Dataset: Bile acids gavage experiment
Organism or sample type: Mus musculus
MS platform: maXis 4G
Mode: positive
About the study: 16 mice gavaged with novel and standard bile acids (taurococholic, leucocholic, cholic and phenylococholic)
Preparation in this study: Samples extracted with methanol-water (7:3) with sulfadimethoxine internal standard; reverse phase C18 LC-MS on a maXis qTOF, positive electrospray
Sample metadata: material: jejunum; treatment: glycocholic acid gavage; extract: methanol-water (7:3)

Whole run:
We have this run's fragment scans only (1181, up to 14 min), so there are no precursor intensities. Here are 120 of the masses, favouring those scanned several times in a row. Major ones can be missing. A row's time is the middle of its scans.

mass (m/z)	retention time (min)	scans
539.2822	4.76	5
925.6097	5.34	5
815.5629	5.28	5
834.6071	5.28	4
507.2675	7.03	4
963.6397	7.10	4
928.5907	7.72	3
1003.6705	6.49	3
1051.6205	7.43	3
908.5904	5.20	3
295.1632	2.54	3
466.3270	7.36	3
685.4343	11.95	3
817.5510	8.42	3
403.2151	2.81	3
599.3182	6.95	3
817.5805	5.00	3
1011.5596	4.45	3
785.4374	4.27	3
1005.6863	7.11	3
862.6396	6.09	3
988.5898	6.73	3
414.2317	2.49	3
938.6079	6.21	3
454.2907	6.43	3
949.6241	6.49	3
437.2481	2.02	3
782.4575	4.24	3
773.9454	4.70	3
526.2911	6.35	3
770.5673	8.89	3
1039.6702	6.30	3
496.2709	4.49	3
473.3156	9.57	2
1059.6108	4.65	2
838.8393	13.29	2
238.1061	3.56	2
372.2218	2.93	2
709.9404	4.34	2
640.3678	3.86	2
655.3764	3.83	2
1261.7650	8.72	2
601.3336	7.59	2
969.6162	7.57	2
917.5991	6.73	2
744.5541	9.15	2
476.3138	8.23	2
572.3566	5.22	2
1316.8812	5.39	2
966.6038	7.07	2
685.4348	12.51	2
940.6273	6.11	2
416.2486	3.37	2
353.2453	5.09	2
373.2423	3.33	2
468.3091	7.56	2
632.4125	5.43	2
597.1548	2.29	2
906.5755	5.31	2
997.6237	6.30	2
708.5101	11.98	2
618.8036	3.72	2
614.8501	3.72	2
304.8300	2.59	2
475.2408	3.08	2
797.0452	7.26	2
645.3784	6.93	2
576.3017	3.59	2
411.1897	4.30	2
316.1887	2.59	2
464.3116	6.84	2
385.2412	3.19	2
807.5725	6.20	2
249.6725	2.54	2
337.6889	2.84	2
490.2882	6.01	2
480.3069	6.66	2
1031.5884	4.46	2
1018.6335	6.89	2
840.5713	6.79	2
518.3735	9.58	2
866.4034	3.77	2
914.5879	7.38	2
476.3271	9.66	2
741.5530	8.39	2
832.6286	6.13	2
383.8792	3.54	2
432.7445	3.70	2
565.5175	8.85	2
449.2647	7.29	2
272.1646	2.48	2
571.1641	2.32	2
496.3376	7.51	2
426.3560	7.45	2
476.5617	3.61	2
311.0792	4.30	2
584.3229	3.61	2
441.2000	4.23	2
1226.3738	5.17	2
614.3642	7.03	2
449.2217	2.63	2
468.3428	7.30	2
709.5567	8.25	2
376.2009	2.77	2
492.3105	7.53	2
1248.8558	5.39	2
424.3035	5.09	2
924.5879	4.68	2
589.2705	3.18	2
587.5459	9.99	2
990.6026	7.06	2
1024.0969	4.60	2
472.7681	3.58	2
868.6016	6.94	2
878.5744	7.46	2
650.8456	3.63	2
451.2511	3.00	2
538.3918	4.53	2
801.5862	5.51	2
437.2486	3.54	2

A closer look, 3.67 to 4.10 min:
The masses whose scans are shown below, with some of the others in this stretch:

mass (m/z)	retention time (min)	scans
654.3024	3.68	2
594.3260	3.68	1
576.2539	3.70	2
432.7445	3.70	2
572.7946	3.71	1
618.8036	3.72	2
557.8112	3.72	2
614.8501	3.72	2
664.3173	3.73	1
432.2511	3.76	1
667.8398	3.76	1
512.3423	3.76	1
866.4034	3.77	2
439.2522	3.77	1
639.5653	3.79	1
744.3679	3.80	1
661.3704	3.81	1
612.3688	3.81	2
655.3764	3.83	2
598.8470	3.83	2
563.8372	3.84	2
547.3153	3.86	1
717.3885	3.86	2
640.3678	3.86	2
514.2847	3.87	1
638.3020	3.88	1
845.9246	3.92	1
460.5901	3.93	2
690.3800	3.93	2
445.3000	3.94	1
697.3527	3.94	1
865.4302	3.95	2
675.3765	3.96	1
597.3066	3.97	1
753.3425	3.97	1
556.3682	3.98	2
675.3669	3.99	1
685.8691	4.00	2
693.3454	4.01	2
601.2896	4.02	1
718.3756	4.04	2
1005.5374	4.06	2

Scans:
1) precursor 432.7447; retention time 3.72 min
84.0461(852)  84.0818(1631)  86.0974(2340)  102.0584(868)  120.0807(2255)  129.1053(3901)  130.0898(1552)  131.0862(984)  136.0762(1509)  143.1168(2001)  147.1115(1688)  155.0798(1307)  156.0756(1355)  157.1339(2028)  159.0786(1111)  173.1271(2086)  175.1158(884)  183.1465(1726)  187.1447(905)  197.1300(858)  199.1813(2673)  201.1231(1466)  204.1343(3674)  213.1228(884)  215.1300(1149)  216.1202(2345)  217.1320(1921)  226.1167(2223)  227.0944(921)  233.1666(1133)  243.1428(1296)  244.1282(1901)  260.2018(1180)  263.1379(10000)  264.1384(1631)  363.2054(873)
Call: By mass alone: 157.1339 C8H17N2O+, 136.0762 C8H10NO+, 131.0862 C10H11+, 120.0807 C8H10N+, 86.0974 C5H12N+, 84.0818 C5H10N+. Commonly read as 136.0762 (tyrosine immonium), 120.0807 (phenylalanine immonium), 86.0974 (leucine or isoleucine immonium), though other structures fit.

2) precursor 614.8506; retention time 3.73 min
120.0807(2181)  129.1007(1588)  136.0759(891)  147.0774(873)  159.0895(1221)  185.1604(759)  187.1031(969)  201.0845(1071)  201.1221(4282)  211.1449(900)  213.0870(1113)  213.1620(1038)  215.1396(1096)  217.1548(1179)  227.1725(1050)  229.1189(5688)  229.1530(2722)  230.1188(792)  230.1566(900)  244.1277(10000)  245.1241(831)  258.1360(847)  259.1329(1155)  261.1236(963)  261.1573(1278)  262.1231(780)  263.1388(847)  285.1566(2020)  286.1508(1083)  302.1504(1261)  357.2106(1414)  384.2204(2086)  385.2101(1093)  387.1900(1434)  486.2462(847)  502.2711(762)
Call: By mass alone: 136.0759 C8H10NO+, 120.0807 C8H10N+. Commonly read as 120.0807 (phenylalanine immonium), though other structures fit.

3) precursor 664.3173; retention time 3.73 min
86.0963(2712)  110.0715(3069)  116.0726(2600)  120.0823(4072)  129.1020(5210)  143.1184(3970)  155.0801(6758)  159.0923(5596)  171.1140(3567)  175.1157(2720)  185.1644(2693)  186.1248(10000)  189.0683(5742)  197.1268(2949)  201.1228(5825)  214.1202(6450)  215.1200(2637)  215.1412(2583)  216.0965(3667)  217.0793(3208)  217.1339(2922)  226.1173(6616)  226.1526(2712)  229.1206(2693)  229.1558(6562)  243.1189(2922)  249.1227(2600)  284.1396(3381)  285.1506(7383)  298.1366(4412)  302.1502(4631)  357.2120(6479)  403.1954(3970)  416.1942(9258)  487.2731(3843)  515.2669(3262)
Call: By mass alone: 143.1184 C7H15N2O+, 86.0963 C5H12N+. Commonly read as 86.0963 (leucine or isoleucine immonium), though other structures fit.

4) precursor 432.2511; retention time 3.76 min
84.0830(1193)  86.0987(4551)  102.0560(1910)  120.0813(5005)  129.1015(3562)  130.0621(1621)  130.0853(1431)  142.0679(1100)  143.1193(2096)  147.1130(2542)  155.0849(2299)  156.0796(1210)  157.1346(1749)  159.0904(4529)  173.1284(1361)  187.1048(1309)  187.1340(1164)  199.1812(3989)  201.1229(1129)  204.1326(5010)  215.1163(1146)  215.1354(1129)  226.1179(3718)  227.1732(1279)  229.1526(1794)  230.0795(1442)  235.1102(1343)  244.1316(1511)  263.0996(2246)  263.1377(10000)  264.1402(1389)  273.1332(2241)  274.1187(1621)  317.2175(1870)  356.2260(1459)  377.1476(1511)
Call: By mass alone: 155.0849 C12H11+, 120.0813 C8H10N+. Commonly read as 120.0813 (phenylalanine immonium), though other structures fit.

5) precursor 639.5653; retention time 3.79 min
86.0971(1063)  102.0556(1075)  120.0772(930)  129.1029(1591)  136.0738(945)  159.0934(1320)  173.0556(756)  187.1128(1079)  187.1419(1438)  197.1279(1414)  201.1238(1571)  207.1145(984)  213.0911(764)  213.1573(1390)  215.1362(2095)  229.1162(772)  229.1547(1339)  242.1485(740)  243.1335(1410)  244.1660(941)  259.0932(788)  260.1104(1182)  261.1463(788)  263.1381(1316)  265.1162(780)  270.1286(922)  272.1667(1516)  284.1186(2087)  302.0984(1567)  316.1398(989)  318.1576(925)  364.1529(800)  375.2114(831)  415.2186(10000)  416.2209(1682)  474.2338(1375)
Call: By mass alone: 129.1029 C6H13N2O+, 102.0556 C4H8NO2+, 86.0971 C5H12N+.

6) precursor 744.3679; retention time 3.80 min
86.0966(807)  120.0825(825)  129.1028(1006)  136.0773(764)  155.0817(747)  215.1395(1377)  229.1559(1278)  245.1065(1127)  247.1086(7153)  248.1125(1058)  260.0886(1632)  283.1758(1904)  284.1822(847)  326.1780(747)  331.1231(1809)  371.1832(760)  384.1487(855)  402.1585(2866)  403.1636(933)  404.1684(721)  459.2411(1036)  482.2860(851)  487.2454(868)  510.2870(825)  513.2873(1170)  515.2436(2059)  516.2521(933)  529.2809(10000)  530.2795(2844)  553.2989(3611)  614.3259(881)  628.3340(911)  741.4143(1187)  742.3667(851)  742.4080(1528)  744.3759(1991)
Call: By mass alone: 129.1028 C6H13N2O+, 86.0966 C5H12N+.

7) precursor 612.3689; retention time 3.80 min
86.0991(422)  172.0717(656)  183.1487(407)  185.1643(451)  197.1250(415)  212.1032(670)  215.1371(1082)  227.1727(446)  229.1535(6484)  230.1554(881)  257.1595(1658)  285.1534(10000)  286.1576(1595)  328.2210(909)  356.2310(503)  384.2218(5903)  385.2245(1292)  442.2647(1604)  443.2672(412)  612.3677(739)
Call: Likely formula C28H49N7O8 ([M+H]+, ion C28H50N7O8+).
Peak assignments:
  m/z 612.3677 C28H50N7O8+ precursor
  m/z 212.1032 C9H14N3O3+
  m/z 197.1250 C5H17N4O4+
  m/z 185.1643 C10H21N2O+
  m/z 183.1487 C10H19N2O+
  m/z 172.0717 C6H10N3O3+

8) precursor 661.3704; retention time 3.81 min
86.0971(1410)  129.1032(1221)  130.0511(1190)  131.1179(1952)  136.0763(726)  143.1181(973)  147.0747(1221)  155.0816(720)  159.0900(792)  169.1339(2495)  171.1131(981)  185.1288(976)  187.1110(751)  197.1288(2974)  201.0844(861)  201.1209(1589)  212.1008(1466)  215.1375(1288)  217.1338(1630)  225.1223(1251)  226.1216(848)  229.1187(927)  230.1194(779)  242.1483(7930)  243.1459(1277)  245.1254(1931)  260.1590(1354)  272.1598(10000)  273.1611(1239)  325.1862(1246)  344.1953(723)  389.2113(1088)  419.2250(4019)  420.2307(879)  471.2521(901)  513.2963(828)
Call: By mass alone: 169.1339 C9H17N2O+, 136.0763 C8H10NO+, 129.1032 C6H13N2O+, 86.0971 C5H12N+.

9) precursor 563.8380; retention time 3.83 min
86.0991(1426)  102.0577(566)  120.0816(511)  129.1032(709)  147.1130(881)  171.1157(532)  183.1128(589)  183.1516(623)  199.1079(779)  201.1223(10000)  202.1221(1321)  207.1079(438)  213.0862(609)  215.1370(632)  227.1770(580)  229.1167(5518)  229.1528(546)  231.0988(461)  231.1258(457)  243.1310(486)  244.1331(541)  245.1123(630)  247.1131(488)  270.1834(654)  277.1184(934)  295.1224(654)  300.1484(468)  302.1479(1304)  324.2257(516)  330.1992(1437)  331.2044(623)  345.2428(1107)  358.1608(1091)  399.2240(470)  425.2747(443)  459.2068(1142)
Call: By mass alone: 129.1032 C6H13N2O+, 120.0816 C8H10N+.

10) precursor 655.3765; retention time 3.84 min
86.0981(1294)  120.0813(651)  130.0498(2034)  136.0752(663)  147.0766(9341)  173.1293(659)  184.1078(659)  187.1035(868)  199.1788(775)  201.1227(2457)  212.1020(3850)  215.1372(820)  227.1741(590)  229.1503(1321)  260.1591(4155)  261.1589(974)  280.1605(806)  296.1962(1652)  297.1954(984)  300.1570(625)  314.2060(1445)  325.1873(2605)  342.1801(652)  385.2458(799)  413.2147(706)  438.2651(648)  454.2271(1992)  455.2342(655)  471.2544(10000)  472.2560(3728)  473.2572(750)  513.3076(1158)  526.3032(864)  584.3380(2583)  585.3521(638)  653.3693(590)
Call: By mass alone: 130.0498 C5H8NO3+, 120.0813 C8H10N+.

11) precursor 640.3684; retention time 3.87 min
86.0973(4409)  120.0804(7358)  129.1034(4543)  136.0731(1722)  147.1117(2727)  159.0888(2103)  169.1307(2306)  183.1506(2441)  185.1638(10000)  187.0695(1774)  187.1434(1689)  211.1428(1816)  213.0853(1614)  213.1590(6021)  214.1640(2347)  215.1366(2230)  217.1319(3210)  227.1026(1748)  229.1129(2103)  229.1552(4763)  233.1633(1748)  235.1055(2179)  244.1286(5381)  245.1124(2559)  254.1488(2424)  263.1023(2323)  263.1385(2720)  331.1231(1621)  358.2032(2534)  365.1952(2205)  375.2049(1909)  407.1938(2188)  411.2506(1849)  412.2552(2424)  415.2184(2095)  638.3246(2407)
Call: By mass alone: 120.0804 C8H10N+, 86.0973 C5H12N+. Commonly read as 120.0804 (phenylalanine immonium), 86.0973 (leucine or isoleucine immonium), though other structures fit.

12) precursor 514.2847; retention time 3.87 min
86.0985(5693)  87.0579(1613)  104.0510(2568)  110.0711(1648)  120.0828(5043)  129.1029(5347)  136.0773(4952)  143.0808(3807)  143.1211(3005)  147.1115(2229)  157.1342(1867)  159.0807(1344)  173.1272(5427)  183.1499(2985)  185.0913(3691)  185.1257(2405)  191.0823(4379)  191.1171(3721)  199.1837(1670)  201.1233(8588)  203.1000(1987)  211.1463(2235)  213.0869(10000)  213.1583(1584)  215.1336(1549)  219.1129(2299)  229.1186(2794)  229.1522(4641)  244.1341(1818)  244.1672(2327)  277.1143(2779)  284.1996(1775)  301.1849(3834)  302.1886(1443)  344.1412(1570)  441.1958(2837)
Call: By mass alone: 157.1342 C8H17N2O+, 143.0808 C6H11N2O2+, 129.1029 C6H13N2O+.

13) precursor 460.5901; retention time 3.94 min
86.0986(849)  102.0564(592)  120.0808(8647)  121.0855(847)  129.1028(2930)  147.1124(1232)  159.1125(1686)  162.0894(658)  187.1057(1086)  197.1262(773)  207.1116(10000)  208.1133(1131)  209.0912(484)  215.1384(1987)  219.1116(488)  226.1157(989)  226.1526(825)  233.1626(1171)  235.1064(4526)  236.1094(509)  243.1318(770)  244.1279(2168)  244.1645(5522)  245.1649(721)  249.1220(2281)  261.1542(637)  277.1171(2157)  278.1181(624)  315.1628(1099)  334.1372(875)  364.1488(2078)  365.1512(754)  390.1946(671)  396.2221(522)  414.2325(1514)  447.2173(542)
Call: By mass alone: 147.1124 C6H15N2O2+, 129.1028 C6H13N2O+, 120.0808 C8H10N+. Commonly read as 120.0808 (phenylalanine immonium), though other structures fit.

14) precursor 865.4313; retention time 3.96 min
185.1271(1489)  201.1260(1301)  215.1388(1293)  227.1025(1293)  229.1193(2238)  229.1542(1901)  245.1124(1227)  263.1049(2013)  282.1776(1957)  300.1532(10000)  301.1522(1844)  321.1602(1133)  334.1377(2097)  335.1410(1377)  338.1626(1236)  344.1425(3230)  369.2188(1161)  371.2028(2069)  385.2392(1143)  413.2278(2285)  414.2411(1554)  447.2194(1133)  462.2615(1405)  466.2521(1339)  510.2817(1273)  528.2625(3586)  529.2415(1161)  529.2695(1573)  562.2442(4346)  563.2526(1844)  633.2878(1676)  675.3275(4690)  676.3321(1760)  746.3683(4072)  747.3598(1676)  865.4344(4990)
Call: Ion formula probably C36H62N10NaO13+. This ion alone may not settle the call.
Peak assignments:
  m/z 865.4344 C36H62N10NaO13+ precursor
  m/z 229.1542 C11H21N2O3+
  m/z 215.1388 C10H19N2O3+

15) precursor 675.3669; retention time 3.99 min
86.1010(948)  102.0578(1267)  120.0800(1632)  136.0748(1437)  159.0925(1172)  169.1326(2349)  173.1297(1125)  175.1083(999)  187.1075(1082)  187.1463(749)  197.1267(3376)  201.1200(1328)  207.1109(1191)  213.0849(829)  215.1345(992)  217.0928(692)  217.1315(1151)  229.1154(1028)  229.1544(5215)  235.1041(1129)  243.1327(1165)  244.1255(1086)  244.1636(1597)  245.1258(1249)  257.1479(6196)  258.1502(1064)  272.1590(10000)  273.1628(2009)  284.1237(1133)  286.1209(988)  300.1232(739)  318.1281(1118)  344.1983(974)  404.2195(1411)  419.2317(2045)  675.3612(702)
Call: By mass alone: 120.0800 C8H10N+. Commonly read as 120.0800 (phenylalanine immonium), though other structures fit.

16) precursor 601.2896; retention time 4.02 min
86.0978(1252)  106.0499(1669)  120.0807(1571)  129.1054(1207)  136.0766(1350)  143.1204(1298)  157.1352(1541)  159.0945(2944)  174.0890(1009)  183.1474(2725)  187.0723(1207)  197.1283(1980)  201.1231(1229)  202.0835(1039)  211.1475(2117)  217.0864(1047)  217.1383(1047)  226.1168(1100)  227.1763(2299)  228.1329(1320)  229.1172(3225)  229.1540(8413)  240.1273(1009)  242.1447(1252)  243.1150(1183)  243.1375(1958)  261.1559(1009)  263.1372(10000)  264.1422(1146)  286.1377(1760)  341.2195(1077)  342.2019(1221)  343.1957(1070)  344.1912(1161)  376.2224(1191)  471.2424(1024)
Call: By mass alone: 136.0766 C8H10NO+, 120.0807 C8H10N+, 106.0499 C3H8NO3+. Commonly read as 120.0807 (phenylalanine immonium), though other structures fit.

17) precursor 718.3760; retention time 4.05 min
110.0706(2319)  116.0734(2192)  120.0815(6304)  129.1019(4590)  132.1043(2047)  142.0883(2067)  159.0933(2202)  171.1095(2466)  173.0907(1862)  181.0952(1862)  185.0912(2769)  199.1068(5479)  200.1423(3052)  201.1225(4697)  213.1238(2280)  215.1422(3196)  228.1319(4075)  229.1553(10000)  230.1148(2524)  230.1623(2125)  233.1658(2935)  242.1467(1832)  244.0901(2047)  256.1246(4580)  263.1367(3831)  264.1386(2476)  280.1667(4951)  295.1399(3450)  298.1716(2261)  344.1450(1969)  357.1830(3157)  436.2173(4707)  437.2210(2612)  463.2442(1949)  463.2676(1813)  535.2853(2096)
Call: By mass alone: 120.0815 C8H10N+, 110.0706 C5H8N3+. Commonly read as 120.0815 (phenylalanine immonium), 110.0706 (histidine immonium), though other structures fit.

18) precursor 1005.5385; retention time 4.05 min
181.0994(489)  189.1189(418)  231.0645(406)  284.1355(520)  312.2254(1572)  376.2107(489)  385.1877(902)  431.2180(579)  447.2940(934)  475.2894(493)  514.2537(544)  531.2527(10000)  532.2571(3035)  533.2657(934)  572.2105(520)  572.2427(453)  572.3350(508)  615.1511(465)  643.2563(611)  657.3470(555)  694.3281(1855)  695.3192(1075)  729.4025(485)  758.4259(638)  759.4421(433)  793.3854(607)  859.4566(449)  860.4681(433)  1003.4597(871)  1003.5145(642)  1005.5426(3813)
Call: Ion formula probably C50H73N10O12+. Some main peaks are unassigned, so the spectrum may be mixed.

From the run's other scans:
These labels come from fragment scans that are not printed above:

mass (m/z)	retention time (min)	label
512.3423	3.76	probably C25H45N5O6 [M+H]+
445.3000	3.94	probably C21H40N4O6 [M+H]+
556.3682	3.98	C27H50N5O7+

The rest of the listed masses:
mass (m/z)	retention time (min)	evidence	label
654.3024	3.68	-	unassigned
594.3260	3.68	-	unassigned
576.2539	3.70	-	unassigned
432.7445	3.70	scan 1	unassigned
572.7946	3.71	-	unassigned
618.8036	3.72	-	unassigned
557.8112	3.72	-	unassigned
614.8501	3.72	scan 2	unassigned
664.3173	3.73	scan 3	unassigned
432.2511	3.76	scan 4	unassigned
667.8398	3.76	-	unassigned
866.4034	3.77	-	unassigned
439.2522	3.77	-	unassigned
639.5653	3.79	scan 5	unassigned
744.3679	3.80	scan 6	unassigned
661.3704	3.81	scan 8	unassigned
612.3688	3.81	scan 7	probably C28H49N7O8 [M+H]+
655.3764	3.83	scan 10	unassigned
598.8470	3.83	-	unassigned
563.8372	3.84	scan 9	unassigned
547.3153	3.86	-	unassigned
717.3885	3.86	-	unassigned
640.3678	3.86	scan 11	unassigned
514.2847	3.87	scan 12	unassigned
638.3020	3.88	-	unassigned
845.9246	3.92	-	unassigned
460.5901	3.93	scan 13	unassigned
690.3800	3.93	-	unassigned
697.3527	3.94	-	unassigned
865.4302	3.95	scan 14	tentatively C36H62N10NaO13+
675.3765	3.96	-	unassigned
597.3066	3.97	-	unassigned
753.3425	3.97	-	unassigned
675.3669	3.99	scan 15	unassigned
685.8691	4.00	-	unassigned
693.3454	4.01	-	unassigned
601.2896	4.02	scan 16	unassigned
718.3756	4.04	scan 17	unassigned
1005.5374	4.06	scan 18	tentatively C50H73N10O12+ (the spectrum may be mixed)